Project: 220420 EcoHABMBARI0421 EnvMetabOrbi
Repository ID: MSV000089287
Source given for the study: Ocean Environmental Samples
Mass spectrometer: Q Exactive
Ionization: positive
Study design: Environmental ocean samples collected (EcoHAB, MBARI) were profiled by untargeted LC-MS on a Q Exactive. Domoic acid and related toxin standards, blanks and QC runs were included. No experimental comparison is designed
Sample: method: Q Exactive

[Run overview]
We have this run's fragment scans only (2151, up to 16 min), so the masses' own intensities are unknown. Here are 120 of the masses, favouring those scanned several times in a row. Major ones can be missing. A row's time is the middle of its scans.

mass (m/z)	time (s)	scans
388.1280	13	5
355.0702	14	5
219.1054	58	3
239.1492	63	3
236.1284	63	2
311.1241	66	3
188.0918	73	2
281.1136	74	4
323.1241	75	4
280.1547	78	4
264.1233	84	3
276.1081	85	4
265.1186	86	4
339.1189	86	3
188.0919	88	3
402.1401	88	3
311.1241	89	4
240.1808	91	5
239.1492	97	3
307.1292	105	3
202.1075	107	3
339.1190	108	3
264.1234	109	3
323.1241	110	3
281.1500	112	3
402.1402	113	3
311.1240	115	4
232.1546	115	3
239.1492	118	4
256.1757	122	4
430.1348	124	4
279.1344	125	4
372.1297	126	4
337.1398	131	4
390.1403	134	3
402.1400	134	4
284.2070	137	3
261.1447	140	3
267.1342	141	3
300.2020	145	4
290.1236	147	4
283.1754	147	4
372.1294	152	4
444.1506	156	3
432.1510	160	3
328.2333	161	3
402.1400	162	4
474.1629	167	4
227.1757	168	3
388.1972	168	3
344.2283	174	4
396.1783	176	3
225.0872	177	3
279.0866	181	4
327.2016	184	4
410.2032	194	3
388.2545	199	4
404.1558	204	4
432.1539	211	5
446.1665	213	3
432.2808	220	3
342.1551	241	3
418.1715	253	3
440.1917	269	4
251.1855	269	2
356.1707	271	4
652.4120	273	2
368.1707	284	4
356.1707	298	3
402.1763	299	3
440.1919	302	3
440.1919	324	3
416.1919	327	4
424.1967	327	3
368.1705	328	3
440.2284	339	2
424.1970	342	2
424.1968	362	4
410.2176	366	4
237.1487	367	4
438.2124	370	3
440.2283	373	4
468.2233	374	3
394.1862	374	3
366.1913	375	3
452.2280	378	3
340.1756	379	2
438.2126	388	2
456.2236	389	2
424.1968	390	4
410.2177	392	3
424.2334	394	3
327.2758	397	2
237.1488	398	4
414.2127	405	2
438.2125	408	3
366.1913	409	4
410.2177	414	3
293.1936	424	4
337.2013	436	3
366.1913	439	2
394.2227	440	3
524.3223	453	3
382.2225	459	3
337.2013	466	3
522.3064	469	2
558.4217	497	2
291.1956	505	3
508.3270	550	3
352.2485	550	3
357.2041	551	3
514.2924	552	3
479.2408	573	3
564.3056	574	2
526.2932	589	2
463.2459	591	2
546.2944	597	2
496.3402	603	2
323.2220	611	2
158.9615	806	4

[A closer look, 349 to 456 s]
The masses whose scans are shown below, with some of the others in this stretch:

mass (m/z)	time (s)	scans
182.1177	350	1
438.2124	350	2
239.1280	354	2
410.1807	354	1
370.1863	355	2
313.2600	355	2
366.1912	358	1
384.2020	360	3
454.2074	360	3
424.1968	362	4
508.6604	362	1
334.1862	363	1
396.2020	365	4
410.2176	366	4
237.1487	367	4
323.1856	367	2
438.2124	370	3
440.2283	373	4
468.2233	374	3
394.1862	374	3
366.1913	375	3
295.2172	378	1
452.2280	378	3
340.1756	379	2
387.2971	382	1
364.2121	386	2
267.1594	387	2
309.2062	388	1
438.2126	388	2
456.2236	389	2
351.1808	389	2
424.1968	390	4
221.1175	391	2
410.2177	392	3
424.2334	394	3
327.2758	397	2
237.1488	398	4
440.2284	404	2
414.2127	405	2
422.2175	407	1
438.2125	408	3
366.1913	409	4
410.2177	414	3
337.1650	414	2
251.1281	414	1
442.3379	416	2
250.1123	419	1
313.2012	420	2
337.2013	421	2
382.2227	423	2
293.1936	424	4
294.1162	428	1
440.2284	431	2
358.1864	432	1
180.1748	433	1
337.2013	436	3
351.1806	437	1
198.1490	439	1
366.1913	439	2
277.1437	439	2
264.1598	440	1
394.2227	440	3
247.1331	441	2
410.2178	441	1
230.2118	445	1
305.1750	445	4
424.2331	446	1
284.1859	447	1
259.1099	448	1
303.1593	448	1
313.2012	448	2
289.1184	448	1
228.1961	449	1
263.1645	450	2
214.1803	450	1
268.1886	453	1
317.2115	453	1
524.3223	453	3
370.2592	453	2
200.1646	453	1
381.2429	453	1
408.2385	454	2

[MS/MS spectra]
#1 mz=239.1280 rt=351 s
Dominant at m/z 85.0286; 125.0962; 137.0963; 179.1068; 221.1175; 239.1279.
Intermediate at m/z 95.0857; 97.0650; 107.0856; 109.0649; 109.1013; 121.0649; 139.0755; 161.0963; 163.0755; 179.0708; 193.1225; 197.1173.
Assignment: Likely formula C13H18O4 ([M+H]+, ion C13H19O4+). Estimated probability 0.96.
Annotated peaks:
- m/z 239.1279 C13H19O4+ (precursor)
- m/z 221.1175 C13H17O3+ (loss of H2O)
- m/z 197.1173 C11H17O3+ (loss of C2H2O)
- m/z 193.1225 C12H17O2+ (loss of CH2O2)
- m/z 179.1068 C11H15O2+ (loss of C2H4O2)
- m/z 179.0708 C10H11O3+ (loss of C3H8O)
- m/z 163.0755 C10H11O2+ (loss of C3H8O2)
- m/z 161.0963 C11H13O+ (loss of C2H6O3)
- m/z 139.0755 C8H11O2+
- m/z 137.0963 C9H13O+
- m/z 125.0962 C8H13O+
- m/z 121.0649 C8H9O+
- m/z 109.1013 C8H13+
- m/z 109.0649 C7H9O+
- m/z 107.0856 C8H11+
- m/z 97.0650 C6H9O+
- m/z 95.0857 C7H11+
- m/z 85.0286 C4H5O2+

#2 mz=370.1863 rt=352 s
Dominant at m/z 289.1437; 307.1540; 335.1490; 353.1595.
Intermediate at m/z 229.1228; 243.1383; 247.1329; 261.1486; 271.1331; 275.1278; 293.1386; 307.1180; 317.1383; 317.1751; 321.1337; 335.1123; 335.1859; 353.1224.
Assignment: Likely formula C18H24O7 ([M+NH4]+, ion C18H28NO7+). Estimated probability 0.99.
Annotated peaks:
- m/z 353.1595 C18H25O7+ (loss of NH3)
- m/z 335.1490 C18H23O6+ (loss of H2O + NH3)
- m/z 321.1337 C17H21O6+
- m/z 317.1383 C18H21O5+ (loss of 2 H2O + NH3)
- m/z 307.1540 C17H23O5+ (loss of CH5NO2)
- m/z 307.1180 C16H19O6+
- m/z 293.1386 C16H21O5+ (loss of C2H7NO2)
- m/z 289.1437 C17H21O4+
- m/z 275.1278 C16H19O4+
- m/z 271.1331 C17H19O3+
- m/z 261.1486 C16H21O3+
- m/z 247.1329 C15H19O3+
- m/z 243.1383 C16H19O2+
- m/z 229.1228 C15H17O2+

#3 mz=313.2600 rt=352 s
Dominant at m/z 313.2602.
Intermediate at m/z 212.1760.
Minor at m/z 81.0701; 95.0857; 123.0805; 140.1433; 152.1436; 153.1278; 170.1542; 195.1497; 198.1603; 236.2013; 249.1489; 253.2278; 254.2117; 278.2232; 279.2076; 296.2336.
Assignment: Likely formula C16H32N4O2 ([M+H]+, ion C16H33N4O2+). Estimated probability 0.93.
Annotated peaks:
- m/z 313.2602 C16H33N4O2+ (precursor)
- m/z 296.2336 C16H30N3O2+ (loss of NH3)
- m/z 278.2232 C16H28N3O+ (loss of H2O + NH3)
- m/z 254.2117 C15H28NO2+ (loss of CH5N3)
- m/z 253.2278 C15H29N2O+ (loss of CH4N2O)
- m/z 236.2013 C15H26NO+ (loss of CH7N3O)
- m/z 212.1760 C11H22N3O+
- m/z 198.1603 C10H20N3O+
- m/z 195.1497 C11H19N2O+
- m/z 170.1542 C10H20NO+
- m/z 153.1278 C10H17O+
- m/z 152.1436 C10H18N+
- m/z 140.1433 C9H18N+
- m/z 123.0805 C8H11O+
- m/z 95.0857 C7H11+
- m/z 81.0701 C6H9+

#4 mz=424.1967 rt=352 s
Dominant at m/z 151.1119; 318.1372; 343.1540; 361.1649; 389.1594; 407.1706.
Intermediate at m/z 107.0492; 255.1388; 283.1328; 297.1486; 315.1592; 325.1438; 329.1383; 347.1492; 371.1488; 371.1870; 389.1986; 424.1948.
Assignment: Likely formula C21H26O8 ([M+NH4]+, ion C21H30NO8+). Estimated probability 0.93.
Annotated peaks:
- m/z 424.1948 C21H30NO8+ (precursor)
- m/z 407.1706 C21H27O8+ (loss of NH3)
- m/z 389.1594 C21H25O7+ (loss of H2O + NH3)
- m/z 371.1488 C21H23O6+ (loss of 2 H2O + NH3)
- m/z 361.1649 C20H25O6+ (loss of CH5NO2)
- m/z 347.1492 C19H23O6+ (loss of C2H7NO2)
- m/z 343.1540 C20H23O5+
- m/z 329.1383 C19H21O5+
- m/z 325.1438 C20H21O4+
- m/z 315.1592 C19H23O4+
- m/z 297.1486 C19H21O3+
- m/z 283.1328 C18H19O3+
- m/z 255.1388 C17H19O2+
- m/z 151.1119 C10H15O+
- m/z 107.0492 C7H7O+

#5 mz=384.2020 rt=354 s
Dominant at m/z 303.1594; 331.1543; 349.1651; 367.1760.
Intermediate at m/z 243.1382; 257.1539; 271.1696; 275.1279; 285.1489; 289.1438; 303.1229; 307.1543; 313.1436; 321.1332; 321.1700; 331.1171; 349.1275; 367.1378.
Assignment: Likely formula C19H26O7 ([M+NH4]+, ion C19H30NO7+). Estimated probability 0.98.
Annotated peaks:
- m/z 367.1760 C19H27O7+ (loss of NH3)
- m/z 349.1651 C19H25O6+ (loss of H2O + NH3)
- m/z 331.1543 C19H23O5+ (loss of 2 H2O + NH3)
- m/z 321.1700 C18H25O5+ (loss of CH5NO2)
- m/z 321.1332 C17H21O6+
- m/z 313.1436 C19H21O4+
- m/z 307.1543 C17H23O5+ (loss of C2H7NO2)
- m/z 303.1594 C18H23O4+
- m/z 303.1229 C17H19O5+
- m/z 289.1438 C17H21O4+
- m/z 285.1489 C18H21O3+
- m/z 275.1279 C16H19O4+
- m/z 271.1696 C18H23O2+
- m/z 257.1539 C17H21O2+
- m/z 243.1382 C16H19O2+

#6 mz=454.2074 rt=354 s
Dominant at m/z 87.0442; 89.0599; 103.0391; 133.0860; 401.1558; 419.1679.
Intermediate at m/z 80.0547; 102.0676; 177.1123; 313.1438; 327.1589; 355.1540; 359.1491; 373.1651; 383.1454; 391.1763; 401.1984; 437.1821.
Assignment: Likely formula C22H28O9 ([M+NH4]+, ion C22H32NO9+). Estimated probability 0.98.
Annotated peaks:
- m/z 437.1821 C22H29O9+ (loss of NH3)
- m/z 391.1763 C21H27O7+ (loss of CH5NO2)
- m/z 373.1651 C21H25O6+
- m/z 359.1491 C20H23O6+
- m/z 355.1540 C21H23O5+
- m/z 327.1589 C20H23O4+
- m/z 313.1438 C19H21O4+
- m/z 177.1123 C8H17O4+
- m/z 133.0860 C6H13O3+
- m/z 103.0391 C4H7O3+
- m/z 89.0599 C4H9O2+
- m/z 87.0442 C4H7O2+

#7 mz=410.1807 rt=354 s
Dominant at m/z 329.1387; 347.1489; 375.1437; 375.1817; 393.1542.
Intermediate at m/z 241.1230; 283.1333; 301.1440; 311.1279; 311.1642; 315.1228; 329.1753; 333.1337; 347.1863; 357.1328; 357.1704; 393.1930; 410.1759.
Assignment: Likely formula C20H24O8 ([M+NH4]+, ion C20H28NO8+). Estimated probability 0.95.
Annotated peaks:
- m/z 393.1542 C20H25O8+ (loss of NH3)
- m/z 375.1437 C20H23O7+ (loss of H2O + NH3)
- m/z 357.1328 C20H21O6+ (loss of 2 H2O + NH3)
- m/z 347.1489 C19H23O6+ (loss of CH5NO2)
- m/z 333.1337 C18H21O6+ (loss of C2H7NO2)
- m/z 329.1387 C19H21O5+
- m/z 315.1228 C18H19O5+
- m/z 311.1279 C19H19O4+
- m/z 301.1440 C18H21O4+
- m/z 283.1333 C18H19O3+
- m/z 241.1230 C16H17O2+

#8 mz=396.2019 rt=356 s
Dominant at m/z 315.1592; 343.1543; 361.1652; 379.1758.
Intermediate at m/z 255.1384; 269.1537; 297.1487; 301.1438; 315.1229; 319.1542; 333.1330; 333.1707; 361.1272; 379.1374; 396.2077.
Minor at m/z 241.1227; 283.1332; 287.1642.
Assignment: Likely formula C20H26O7 ([M+NH4]+, ion C20H30NO7+). Estimated probability 0.98.
Annotated peaks:
- m/z 379.1758 C20H27O7+ (loss of NH3)
- m/z 361.1652 C20H25O6+ (loss of H2O + NH3)
- m/z 343.1543 C20H23O5+ (loss of 2 H2O + NH3)
- m/z 333.1707 C19H25O5+ (loss of CH5NO2)
- m/z 333.1330 C18H21O6+
- m/z 319.1542 C18H23O5+ (loss of C2H7NO2)
- m/z 315.1592 C19H23O4+
- m/z 315.1229 C18H19O5+
- m/z 301.1438 C18H21O4+
- m/z 297.1487 C19H21O3+
- m/z 287.1642 C18H23O3+
- m/z 283.1332 C18H19O3+
- m/z 269.1537 C18H21O2+
- m/z 255.1384 C17H19O2+

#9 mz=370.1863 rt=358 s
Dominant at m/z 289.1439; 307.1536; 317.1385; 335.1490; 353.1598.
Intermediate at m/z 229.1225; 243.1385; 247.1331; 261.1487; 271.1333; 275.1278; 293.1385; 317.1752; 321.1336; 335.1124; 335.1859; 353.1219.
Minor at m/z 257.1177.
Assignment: Likely formula C18H24O7 ([M+NH4]+, ion C18H28NO7+). Estimated probability 0.98.
Annotated peaks:
- m/z 353.1598 C18H25O7+ (loss of NH3)
- m/z 335.1490 C18H23O6+ (loss of H2O + NH3)
- m/z 321.1336 C17H21O6+
- m/z 317.1385 C18H21O5+ (loss of 2 H2O + NH3)
- m/z 307.1536 C17H23O5+ (loss of CH5NO2)
- m/z 293.1385 C16H21O5+ (loss of C2H7NO2)
- m/z 289.1439 C17H21O4+
- m/z 275.1278 C16H19O4+
- m/z 271.1333 C17H19O3+
- m/z 261.1487 C16H21O3+
- m/z 257.1177 C16H17O3+
- m/z 247.1331 C15H19O3+
- m/z 243.1385 C16H19O2+
- m/z 229.1225 C15H17O2+

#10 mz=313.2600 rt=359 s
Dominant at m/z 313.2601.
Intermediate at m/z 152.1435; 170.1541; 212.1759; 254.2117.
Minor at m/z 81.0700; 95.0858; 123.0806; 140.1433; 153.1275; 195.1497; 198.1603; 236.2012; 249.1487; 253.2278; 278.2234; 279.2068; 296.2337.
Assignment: Likely formula C16H32N4O2 ([M+H]+, ion C16H33N4O2+). Estimated probability 0.95.
Annotated peaks:
- m/z 313.2601 C16H33N4O2+ (precursor)
- m/z 296.2337 C16H30N3O2+ (loss of NH3)
- m/z 278.2234 C16H28N3O+ (loss of H2O + NH3)
- m/z 254.2117 C15H28NO2+ (loss of CH5N3)
- m/z 253.2278 C15H29N2O+ (loss of CH4N2O)
- m/z 236.2012 C15H26NO+ (loss of CH7N3O)
- m/z 212.1759 C11H22N3O+
- m/z 198.1603 C10H20N3O+
- m/z 195.1497 C11H19N2O+
- m/z 170.1541 C10H20NO+
- m/z 153.1275 C10H17O+
- m/z 152.1435 C10H18N+
- m/z 140.1433 C9H18N+
- m/z 123.0806 C8H11O+
- m/z 95.0858 C7H11+
- m/z 81.0700 C6H9+

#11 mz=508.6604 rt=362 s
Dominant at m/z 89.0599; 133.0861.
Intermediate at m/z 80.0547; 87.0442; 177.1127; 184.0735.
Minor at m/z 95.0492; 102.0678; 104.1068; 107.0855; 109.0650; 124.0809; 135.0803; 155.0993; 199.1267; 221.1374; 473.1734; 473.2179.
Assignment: By mass alone: 135.0803 C9H11O+, 133.0861 C6H13O3+, 109.0650 C7H9O+, 107.0855 C8H11+, 104.1068 C5H14NO+, 95.0492 C6H7O+, 89.0599 C4H9O2+, 87.0442 C4H7O2+. Often a marker: 133.0861 (polyethylene glycol unit), 89.0599 (polyethylene glycol unit); isomers are possible.

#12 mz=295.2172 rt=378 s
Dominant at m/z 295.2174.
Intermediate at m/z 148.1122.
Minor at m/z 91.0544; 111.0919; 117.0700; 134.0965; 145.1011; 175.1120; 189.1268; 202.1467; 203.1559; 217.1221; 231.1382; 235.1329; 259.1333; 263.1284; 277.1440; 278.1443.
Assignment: Composition C20H27N2+; not identified further. Estimated probability 0.99.
Annotated peaks:
- m/z 295.2174 C20H27N2+ (precursor)
- m/z 202.1467 C13H18N2+•
- m/z 148.1122 C10H14N+
- m/z 145.1011 C11H13+
- m/z 134.0965 C9H12N+
- m/z 117.0700 C9H9+
- m/z 111.0919 C6H11N2+
- m/z 91.0544 C7H7+

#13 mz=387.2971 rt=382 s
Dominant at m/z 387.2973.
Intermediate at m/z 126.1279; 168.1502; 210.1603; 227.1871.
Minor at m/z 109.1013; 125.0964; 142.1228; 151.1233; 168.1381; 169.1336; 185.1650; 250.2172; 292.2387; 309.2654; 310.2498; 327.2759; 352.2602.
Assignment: Formula only (level 4): C19H38N4O4, [M+H]+.
Annotated peaks:
- m/z 387.2973 C19H39N4O4+ (precursor)
- m/z 352.2602 C19H34N3O3+ (loss of H2O + NH3)
- m/z 327.2759 C17H35N4O2+ (loss of C2H4O2)
- m/z 310.2498 C17H32N3O2+ (loss of C2H7NO2)
- m/z 309.2654 C17H33N4O+ (loss of C2H6O3)
- m/z 292.2387 C17H30N3O+
- m/z 250.2172 C16H28NO+
- m/z 227.1871 C11H23N4O+
- m/z 210.1603 C11H20N3O+
- m/z 185.1650 C10H21N2O+
- m/z 169.1336 C9H17N2O+
- m/z 168.1502 C9H18N3+
- m/z 168.1381 C10H18NO+
- m/z 151.1233 C9H15N2+
- m/z 142.1228 C8H16NO+
- m/z 126.1279 C8H16N+
- m/z 125.0964 C8H13O+
- m/z 109.1013 C8H13+

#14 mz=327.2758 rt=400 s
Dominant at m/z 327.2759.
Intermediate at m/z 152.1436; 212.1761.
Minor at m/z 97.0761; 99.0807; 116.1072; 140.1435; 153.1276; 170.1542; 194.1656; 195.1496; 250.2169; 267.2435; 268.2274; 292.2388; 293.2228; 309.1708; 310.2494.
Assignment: Likely formula C17H34N4O2 ([M+H]+, ion C17H35N4O2+). Estimated probability 0.98.
Annotated peaks:
- m/z 327.2759 C17H35N4O2+ (precursor)
- m/z 310.2494 C17H32N3O2+ (loss of NH3)
- m/z 292.2388 C17H30N3O+ (loss of H2O + NH3)
- m/z 268.2274 C16H30NO2+ (loss of CH5N3)
- m/z 267.2435 C16H31N2O+ (loss of CH4N2O)
- m/z 250.2169 C16H28NO+ (loss of CH7N3O)
- m/z 212.1761 C11H22N3O+
- m/z 195.1496 C11H19N2O+
- m/z 194.1656 C11H20N3+
- m/z 170.1542 C10H20NO+
- m/z 153.1276 C10H17O+
- m/z 152.1436 C10H18N+
- m/z 140.1435 C9H18N+
- m/z 116.1072 C6H14NO+

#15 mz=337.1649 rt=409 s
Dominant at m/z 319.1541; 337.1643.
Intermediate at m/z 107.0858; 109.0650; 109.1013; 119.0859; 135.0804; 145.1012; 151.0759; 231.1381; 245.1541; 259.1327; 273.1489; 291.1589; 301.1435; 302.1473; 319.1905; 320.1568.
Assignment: Likely formula C18H24O6 ([M+H]+, ion C18H25O6+). Estimated probability 0.95.
Annotated peaks:
- m/z 337.1643 C18H25O6+ (precursor)
- m/z 319.1541 C18H23O5+ (loss of H2O)
- m/z 301.1435 C18H21O4+ (loss of 2 H2O)
- m/z 291.1589 C17H23O4+ (loss of CH2O2)
- m/z 273.1489 C17H21O3+ (loss of CH2O2 + H2O)
- m/z 259.1327 C16H19O3+ (loss of C2H6O3)
- m/z 245.1541 C16H21O2+ (loss of C2H4O4)
- m/z 231.1381 C15H19O2+
- m/z 151.0759 C9H11O2+
- m/z 145.1012 C11H13+
- m/z 135.0804 C9H11O+
- m/z 119.0859 C9H11+
- m/z 109.1013 C8H13+
- m/z 109.0650 C7H9O+
- m/z 107.0858 C8H11+

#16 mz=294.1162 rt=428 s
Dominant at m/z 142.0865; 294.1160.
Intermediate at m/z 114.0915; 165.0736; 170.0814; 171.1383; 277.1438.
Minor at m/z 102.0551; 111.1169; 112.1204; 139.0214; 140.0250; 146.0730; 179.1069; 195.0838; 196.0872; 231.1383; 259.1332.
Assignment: Likely formula C15H19NO3S ([M+H]+, ion C15H20NO3S+). Estimated probability 0.97.
Annotated peaks:
- m/z 294.1160 C15H20NO3S+ (precursor)
- m/z 231.1383 C15H19O2+ (loss of HNOS)
- m/z 195.0838 C11H15OS+ (loss of C4H5NO2)
- m/z 179.1069 C11H15O2+
- m/z 170.0814 C8H12NO3+
- m/z 165.0736 C10H13S+
- m/z 146.0730 C10H10O+•
- m/z 142.0865 C7H12NO2+
- m/z 139.0214 C7H7OS+
- m/z 114.0915 C6H12NO+
- m/z 111.1169 C8H15+
- m/z 102.0551 C4H8NO2+

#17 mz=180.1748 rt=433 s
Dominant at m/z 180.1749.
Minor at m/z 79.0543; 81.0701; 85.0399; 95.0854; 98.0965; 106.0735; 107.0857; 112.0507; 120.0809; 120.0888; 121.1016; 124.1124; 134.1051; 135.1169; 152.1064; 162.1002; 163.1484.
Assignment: Composition C12H22N+; not identified further. Estimated probability 1.00.
Candidates for C12H21N [M+H]+, with the chance of each:
- rimantadine, CC(N)C12CC3CC(CC(C3)C1)C2 0.06
- Memantine, CC12CC3CC(C)(C1)CC(N)(C3)C2 0.05
- 1-(3,7-dimethyl-1-tricyclo[3.3.0.03,7]octanyl)ethanamine, CC(N)C12CC3(C)CC1CC3(C)C2 0.04
- something else 0.85
Annotated peaks:
- m/z 180.1749 C12H22N+ (precursor)
- m/z 163.1484 C12H19+ (loss of NH3)
- m/z 135.1169 C10H15+ (loss of C2H7N)
- m/z 124.1124 C8H14N+ (loss of C4H8)
- m/z 121.1016 C9H13+ (loss of C3H9N)
- m/z 107.0857 C8H11+ (loss of C4H11N)
- m/z 98.0965 C6H12N+ (loss of C6H10)
- m/z 95.0854 C7H11+ (loss of C5H11N)
- m/z 81.0701 C6H9+ (loss of C6H13N)
- m/z 79.0543 C6H7+

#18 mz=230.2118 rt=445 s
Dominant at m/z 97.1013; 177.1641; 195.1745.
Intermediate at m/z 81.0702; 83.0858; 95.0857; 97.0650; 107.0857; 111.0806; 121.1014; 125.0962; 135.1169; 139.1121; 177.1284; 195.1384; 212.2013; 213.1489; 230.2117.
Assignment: Composition C13H28NO2+; not identified further. Estimated probability 0.99. Class: Fatty Acyls.
Annotated peaks:
- m/z 230.2117 C13H28NO2+ (precursor)
- m/z 212.2013 C13H26NO+ (loss of H2O)
- m/z 195.1745 C13H23O+ (loss of H2O + NH3)
- m/z 177.1641 C13H21+ (loss of 2 H2O + NH3)
- m/z 135.1169 C10H15+
- m/z 125.0962 C8H13O+
- m/z 121.1014 C9H13+
- m/z 111.0806 C7H11O+
- m/z 107.0857 C8H11+
- m/z 97.1013 C7H13+
- m/z 97.0650 C6H9O+
- m/z 95.0857 C7H11+
- m/z 83.0858 C6H11+
- m/z 81.0702 C6H9+

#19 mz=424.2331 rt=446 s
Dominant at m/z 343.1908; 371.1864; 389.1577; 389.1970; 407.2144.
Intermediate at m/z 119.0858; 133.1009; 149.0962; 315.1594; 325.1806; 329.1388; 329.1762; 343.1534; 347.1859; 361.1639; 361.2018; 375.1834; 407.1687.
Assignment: Likely formula C22H30O7 ([M+NH4]+, ion C22H34NO7+). Estimated probability 0.96.
Annotated peaks:
- m/z 389.1970 C22H29O6+ (loss of H2O + NH3)
- m/z 371.1864 C22H27O5+ (loss of 2 H2O + NH3)
- m/z 361.2018 C21H29O5+ (loss of CH5NO2)
- m/z 361.1639 C20H25O6+
- m/z 347.1859 C20H27O5+ (loss of C2H7NO2)
- m/z 343.1908 C21H27O4+
- m/z 343.1534 C20H23O5+
- m/z 329.1762 C20H25O4+
- m/z 329.1388 C19H21O5+
- m/z 325.1806 C21H25O3+
- m/z 315.1594 C19H23O4+
- m/z 149.0962 C10H13O+
- m/z 133.1009 C10H13+
- m/z 119.0858 C9H11+

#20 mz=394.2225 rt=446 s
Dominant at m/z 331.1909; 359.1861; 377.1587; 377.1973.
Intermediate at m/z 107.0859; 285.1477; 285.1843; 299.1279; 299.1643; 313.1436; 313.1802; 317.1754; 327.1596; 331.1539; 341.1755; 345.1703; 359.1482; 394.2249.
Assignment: Likely formula C21H28O6 ([M+NH4]+, ion C21H32NO6+). Estimated probability 0.95.
Annotated peaks:
- m/z 394.2249 C21H32NO6+ (precursor)
- m/z 377.1973 C21H29O6+ (loss of NH3)
- m/z 359.1861 C21H27O5+ (loss of H2O + NH3)
- m/z 345.1703 C20H25O5+
- m/z 341.1755 C21H25O4+ (loss of 2 H2O + NH3)
- m/z 331.1909 C20H27O4+ (loss of CH5NO2)
- m/z 331.1539 C19H23O5+
- m/z 327.1596 C20H23O4+
- m/z 317.1754 C19H25O4+ (loss of C2H7NO2)
- m/z 313.1802 C20H25O3+
- m/z 313.1436 C19H21O4+
- m/z 299.1643 C19H23O3+
- m/z 299.1279 C18H19O4+
- m/z 285.1843 C19H25O2+
- m/z 107.0859 C8H11+

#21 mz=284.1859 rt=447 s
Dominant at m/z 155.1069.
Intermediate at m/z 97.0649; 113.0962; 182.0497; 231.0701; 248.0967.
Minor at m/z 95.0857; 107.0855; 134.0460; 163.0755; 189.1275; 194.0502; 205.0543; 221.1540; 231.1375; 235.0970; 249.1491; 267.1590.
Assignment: Likely formula C15H22O4 ([M+NH4]+, ion C15H26NO4+). Estimated probability 0.98.
Annotated peaks:
- m/z 267.1590 C15H23O4+ (loss of NH3)
- m/z 249.1491 C15H21O3+ (loss of H2O + NH3)
- m/z 231.1375 C15H19O2+ (loss of 2 H2O + NH3)
- m/z 155.1069 C9H15O2+
- m/z 113.0962 C7H13O+
- m/z 97.0649 C6H9O+
- m/z 95.0857 C7H11+

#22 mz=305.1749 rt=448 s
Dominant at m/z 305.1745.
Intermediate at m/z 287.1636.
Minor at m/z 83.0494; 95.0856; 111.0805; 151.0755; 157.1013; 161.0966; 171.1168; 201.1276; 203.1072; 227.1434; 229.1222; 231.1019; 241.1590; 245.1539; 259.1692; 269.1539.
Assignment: Level 3: related to the [M+H]+ ion of parthenolide, C=C1C(=O)OC2C1CCC(C)=CCCC1(C)OC21, with +C3H4O (+56.0262 Da). That gives C18H24O4 ([M+H]+). The formula is firmer than the structure.
Annotated peaks:
- m/z 305.1745 C18H25O4+ (precursor)
- m/z 287.1636 C18H23O3+ (loss of H2O)
- m/z 269.1539 C18H21O2+ (loss of 2 H2O)
- m/z 259.1692 C17H23O2+ (loss of CH2O2)
- m/z 245.1539 C16H21O2+ (loss of C2H4O2)
- m/z 241.1590 C17H21O+ (loss of CH2O2 + H2O)
- m/z 231.1019 C14H15O3+ (loss of C4H10O)
- m/z 229.1222 C15H17O2+ (loss of C3H8O2)
- m/z 227.1434 C16H19O+ (loss of C2H6O3)
- m/z 203.1072 C13H15O2+
- m/z 201.1276 C14H17O+
- m/z 171.1168 C13H15+
- m/z 161.0966 C11H13O+
- m/z 157.1013 C12H13+
- m/z 151.0755 C9H11O2+
- m/z 111.0805 C7H11O+
- m/z 95.0856 C7H11+

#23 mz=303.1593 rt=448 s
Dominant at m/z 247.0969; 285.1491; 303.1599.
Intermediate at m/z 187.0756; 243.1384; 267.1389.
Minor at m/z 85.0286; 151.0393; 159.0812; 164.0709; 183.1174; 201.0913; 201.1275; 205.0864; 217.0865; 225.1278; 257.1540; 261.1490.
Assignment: Composition C18H23O4+; not identified further. Estimated probability 1.00.
Annotated peaks:
- m/z 303.1599 C18H23O4+ (precursor)
- m/z 285.1491 C18H21O3+ (loss of H2O)
- m/z 267.1389 C18H19O2+ (loss of 2 H2O)
- m/z 261.1490 C16H21O3+ (loss of C2H2O)
- m/z 257.1540 C17H21O2+ (loss of CH2O2)
- m/z 247.0969 C14H15O4+ (loss of C4H8)
- m/z 243.1384 C16H19O2+ (loss of C2H4O2)
- m/z 225.1278 C16H17O+ (loss of C2H6O3)
- m/z 217.0865 C13H13O3+ (loss of C5H10O)
- m/z 205.0864 C12H13O3+ (loss of C6H10O)
- m/z 201.1275 C14H17O+
- m/z 201.0913 C13H13O2+
- m/z 187.0756 C12H11O2+
- m/z 183.1174 C14H15+
- m/z 159.0812 C11H11O+
- m/z 151.0393 C8H7O3+
- m/z 85.0286 C4H5O2+

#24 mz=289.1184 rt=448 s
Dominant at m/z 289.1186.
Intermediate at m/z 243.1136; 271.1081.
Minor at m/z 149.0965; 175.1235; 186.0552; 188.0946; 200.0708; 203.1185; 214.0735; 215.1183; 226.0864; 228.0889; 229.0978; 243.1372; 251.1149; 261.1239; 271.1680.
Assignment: Likely formula C15H16N2O4 ([M+H]+, ion C15H17N2O4+). Estimated probability 0.98.
Annotated peaks:
- m/z 289.1186 C15H17N2O4+ (precursor)
- m/z 271.1081 C15H15N2O3+ (loss of H2O)
- m/z 261.1239 C14H17N2O3+ (loss of CO)
- m/z 243.1136 C14H15N2O2+ (loss of CH2O2)
- m/z 229.0978 C13H13N2O2+ (loss of C2H4O2)
- m/z 226.0864 C14H12NO2+ (loss of CH5NO2)
- m/z 215.1183 C13H15N2O+ (loss of C2H2O3)
- m/z 203.1185 C12H15N2O+ (loss of C3H2O3)
- m/z 200.0708 C12H10NO2+ (loss of C3H7NO2)
- m/z 188.0946 C11H12N2O+•
- m/z 186.0552 C11H8NO2+
- m/z 175.1235 C11H15N2+
- m/z 149.0965 C10H13O+

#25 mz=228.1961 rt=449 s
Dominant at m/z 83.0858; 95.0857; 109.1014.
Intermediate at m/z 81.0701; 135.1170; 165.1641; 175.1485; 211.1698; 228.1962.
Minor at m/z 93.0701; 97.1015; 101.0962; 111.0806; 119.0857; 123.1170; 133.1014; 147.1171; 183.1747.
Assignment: Composition C13H26NO2+; not identified further. Estimated probability 1.00. Class: Fatty Acyls.
Annotated peaks:
- m/z 228.1962 C13H26NO2+ (precursor)
- m/z 211.1698 C13H23O2+ (loss of NH3)
- m/z 183.1747 C12H23O+ (loss of CH3NO)
- m/z 175.1485 C13H19+ (loss of 2 H2O + NH3)
- m/z 165.1641 C12H21+ (loss of CH5NO2)
- m/z 147.1171 C11H15+
- m/z 135.1170 C10H15+
- m/z 133.1014 C10H13+
- m/z 123.1170 C9H15+
- m/z 119.0857 C9H11+
- m/z 111.0806 C7H11O+
- m/z 109.1014 C8H13+
- m/z 101.0962 C6H13O+
- m/z 97.1015 C7H13+
- m/z 95.0857 C7H11+
- m/z 93.0701 C7H9+
- m/z 83.0858 C6H11+
- m/z 81.0701 C6H9+

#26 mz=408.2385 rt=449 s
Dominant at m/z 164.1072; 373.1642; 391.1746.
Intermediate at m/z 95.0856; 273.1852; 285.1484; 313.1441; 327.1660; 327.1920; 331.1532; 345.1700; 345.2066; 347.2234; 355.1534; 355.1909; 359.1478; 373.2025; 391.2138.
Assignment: Composition C22H34NO6+; not identified further. Estimated probability 0.98.
Annotated peaks:
- m/z 373.2025 C22H29O5+ (loss of H2O + NH3)
- m/z 355.1909 C22H27O4+ (loss of 2 H2O + NH3)
- m/z 345.2066 C21H29O4+ (loss of CH5NO2)
- m/z 345.1700 C20H25O5+
- m/z 313.1441 C19H21O4+
- m/z 273.1852 C18H25O2+
- m/z 164.1072 C10H14NO+
- m/z 95.0856 C7H11+

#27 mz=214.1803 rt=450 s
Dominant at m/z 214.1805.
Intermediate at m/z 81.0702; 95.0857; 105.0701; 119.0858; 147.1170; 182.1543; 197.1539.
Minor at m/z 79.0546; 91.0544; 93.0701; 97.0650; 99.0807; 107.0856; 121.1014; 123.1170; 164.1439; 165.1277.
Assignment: Composition C12H24NO2+; not identified further. Estimated probability 1.00.
Annotated peaks:
- m/z 214.1805 C12H24NO2+ (precursor)
- m/z 197.1539 C12H21O2+ (loss of NH3)
- m/z 182.1543 C11H20NO+ (loss of CH4O)
- m/z 165.1277 C11H17O+
- m/z 164.1439 C11H18N+
- m/z 147.1170 C11H15+
- m/z 123.1170 C9H15+ (loss of C3H9NO2)
- m/z 121.1014 C9H13+
- m/z 119.0858 C9H11+
- m/z 107.0856 C8H11+
- m/z 105.0701 C8H9+
- m/z 99.0807 C6H11O+
- m/z 97.0650 C6H9O+
- m/z 95.0857 C7H11+
- m/z 93.0701 C7H9+
- m/z 91.0544 C7H7+
- m/z 81.0702 C6H9+
- m/z 79.0546 C6H7+

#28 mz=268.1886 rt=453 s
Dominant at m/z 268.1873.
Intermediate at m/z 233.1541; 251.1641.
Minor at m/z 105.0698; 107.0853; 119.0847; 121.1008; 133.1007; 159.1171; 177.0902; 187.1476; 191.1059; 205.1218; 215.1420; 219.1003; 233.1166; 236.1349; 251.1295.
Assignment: By mass alone: 121.1008 C9H13+, 107.0853 C8H11+.

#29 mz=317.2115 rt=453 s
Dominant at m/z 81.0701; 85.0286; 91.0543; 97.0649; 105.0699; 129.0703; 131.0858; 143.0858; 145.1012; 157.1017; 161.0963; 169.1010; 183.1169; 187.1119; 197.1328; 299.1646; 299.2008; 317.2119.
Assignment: Composition C20H29O3+; not identified further. Estimated probability 1.00.
Annotated peaks:
- m/z 317.2119 C20H29O3+ (precursor)
- m/z 299.2008 C20H27O2+ (loss of H2O)
- m/z 197.1328 C15H17+
- m/z 187.1119 C13H15O+
- m/z 183.1169 C14H15+
- m/z 169.1010 C13H13+
- m/z 161.0963 C11H13O+
- m/z 157.1017 C12H13+
- m/z 145.1012 C11H13+
- m/z 143.0858 C11H11+
- m/z 131.0858 C10H11+
- m/z 129.0703 C10H9+
- m/z 105.0699 C8H9+
- m/z 97.0649 C6H9O+
- m/z 91.0543 C7H7+
- m/z 85.0286 C4H5O2+
- m/z 81.0701 C6H9+

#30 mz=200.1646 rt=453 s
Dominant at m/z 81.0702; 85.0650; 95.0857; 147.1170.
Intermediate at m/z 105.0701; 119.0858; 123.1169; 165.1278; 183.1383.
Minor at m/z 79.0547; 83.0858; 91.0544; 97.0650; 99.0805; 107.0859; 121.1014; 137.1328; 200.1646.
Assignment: Composition C11H22NO2+; not identified further. Estimated probability 0.96.
Annotated peaks:
- m/z 200.1646 C11H22NO2+ (precursor)
- m/z 183.1383 C11H19O2+ (loss of NH3)
- m/z 165.1278 C11H17O+ (loss of H2O + NH3)
- m/z 147.1170 C11H15+ (loss of 2 H2O + NH3)
- m/z 137.1328 C10H17+ (loss of CH5NO2)
- m/z 123.1169 C9H15+ (loss of C2H7NO2)
- m/z 121.1014 C9H13+
- m/z 119.0858 C9H11+
- m/z 107.0859 C8H11+
- m/z 105.0701 C8H9+
- m/z 99.0805 C6H11O+
- m/z 97.0650 C6H9O+
- m/z 95.0857 C7H11+
- m/z 91.0544 C7H7+
- m/z 85.0650 C5H9O+
- m/z 83.0858 C6H11+
- m/z 81.0702 C6H9+
- m/z 79.0547 C6H7+

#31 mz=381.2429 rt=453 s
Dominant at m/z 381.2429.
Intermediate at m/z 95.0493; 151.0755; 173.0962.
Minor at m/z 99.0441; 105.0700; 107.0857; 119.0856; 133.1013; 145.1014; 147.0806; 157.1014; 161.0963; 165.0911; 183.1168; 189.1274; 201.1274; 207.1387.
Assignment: Composition C25H33O3+; not identified further. Estimated probability 0.96.
Annotated peaks:
- m/z 381.2429 C25H33O3+ (precursor)
- m/z 207.1387 C13H19O2+
- m/z 201.1274 C14H17O+
- m/z 189.1274 C13H17O+
- m/z 183.1168 C14H15+
- m/z 173.0962 C12H13O+
- m/z 165.0911 C10H13O2+
- m/z 161.0963 C11H13O+
- m/z 157.1014 C12H13+
- m/z 151.0755 C9H11O2+
- m/z 147.0806 C10H11O+
- m/z 145.1014 C11H13+
- m/z 133.1013 C10H13+
- m/z 119.0856 C9H11+
- m/z 107.0857 C8H11+
- m/z 105.0700 C8H9+
- m/z 99.0441 C5H7O2+
- m/z 95.0493 C6H7O+

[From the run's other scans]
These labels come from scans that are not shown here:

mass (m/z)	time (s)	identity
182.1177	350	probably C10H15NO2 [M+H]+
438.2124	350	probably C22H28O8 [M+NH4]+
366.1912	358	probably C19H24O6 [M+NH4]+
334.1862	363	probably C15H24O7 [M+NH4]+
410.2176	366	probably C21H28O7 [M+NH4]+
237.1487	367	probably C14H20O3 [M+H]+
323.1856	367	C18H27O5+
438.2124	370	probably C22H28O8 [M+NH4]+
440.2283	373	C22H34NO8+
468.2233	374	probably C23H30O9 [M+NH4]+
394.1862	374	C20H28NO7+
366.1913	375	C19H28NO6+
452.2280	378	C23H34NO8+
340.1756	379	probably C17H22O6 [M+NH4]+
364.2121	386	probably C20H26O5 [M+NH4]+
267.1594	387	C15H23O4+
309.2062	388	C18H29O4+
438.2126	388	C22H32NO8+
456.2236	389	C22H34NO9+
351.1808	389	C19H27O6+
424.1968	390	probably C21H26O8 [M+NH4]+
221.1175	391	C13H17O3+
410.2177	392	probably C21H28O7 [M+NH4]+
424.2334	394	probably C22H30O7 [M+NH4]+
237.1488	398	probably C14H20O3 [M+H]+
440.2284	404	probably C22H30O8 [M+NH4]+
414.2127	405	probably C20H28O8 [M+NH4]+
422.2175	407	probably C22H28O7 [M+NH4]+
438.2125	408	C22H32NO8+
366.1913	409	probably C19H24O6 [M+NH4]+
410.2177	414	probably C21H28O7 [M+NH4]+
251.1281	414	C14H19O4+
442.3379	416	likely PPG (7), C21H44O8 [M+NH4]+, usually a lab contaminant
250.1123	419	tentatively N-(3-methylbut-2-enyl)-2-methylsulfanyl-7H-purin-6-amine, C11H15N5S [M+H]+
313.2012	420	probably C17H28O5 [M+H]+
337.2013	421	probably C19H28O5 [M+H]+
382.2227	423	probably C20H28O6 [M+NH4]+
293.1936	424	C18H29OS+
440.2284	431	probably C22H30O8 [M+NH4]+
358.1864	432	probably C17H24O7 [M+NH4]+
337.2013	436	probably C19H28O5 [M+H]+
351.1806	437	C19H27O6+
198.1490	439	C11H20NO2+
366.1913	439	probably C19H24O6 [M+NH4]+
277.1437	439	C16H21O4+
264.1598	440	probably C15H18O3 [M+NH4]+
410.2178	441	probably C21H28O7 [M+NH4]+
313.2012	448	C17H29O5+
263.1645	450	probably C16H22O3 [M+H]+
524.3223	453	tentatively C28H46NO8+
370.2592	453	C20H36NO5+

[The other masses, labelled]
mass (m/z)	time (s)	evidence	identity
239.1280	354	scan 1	probably C13H18O4 [M+H]+
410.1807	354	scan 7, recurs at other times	probably C20H24O8 [M+NH4]+ (perhaps background, or a peak's tail)
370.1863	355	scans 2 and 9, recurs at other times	probably C18H24O7 [M+NH4]+ (perhaps background, or a peak's tail)
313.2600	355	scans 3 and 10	probably C16H32N4O2 [M+H]+
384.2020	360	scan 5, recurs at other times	probably C19H26O7 [M+NH4]+ (perhaps background, or a peak's tail)
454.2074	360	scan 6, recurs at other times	probably C22H28O9 [M+NH4]+ (perhaps background, or a peak's tail)
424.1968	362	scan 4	probably C21H26O8 [M+NH4]+
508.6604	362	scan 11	unknown
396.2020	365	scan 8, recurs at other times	probably C20H26O7 [M+NH4]+ (perhaps background, or a peak's tail)
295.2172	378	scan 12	C20H27N2+
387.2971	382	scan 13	probably C19H38N4O4 [M+H]+
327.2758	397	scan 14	probably C17H34N4O2 [M+H]+
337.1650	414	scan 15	probably C18H24O6 [M+H]+
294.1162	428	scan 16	probably C15H19NO3S [M+H]+
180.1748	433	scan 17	C12H22N+
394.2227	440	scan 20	probably C21H28O6 [M+NH4]+
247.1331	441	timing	probably [M+H]+ of the molecule that gives 264.1598 (C15H18O3)
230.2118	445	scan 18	C13H28NO2+
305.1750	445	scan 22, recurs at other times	probably C18H24O4 [M+H]+ (perhaps background, or a peak's tail)
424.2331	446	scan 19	probably C22H30O7 [M+NH4]+
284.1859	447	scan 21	probably C15H22O4 [M+NH4]+
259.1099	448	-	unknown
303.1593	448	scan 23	C18H23O4+
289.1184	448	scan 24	probably C15H16N2O4 [M+H]+
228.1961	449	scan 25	C13H26NO2+
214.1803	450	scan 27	C12H24NO2+
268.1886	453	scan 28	unknown
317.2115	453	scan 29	C20H29O3+
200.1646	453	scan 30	C11H22NO2+
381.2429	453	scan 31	C25H33O3+
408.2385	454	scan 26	C22H34NO6+

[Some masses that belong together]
- At 440 s, 2 masses probably come from one molecule, C15H18O3: 264.1598 [M+NH4]+ and 247.1331 [M+H]+.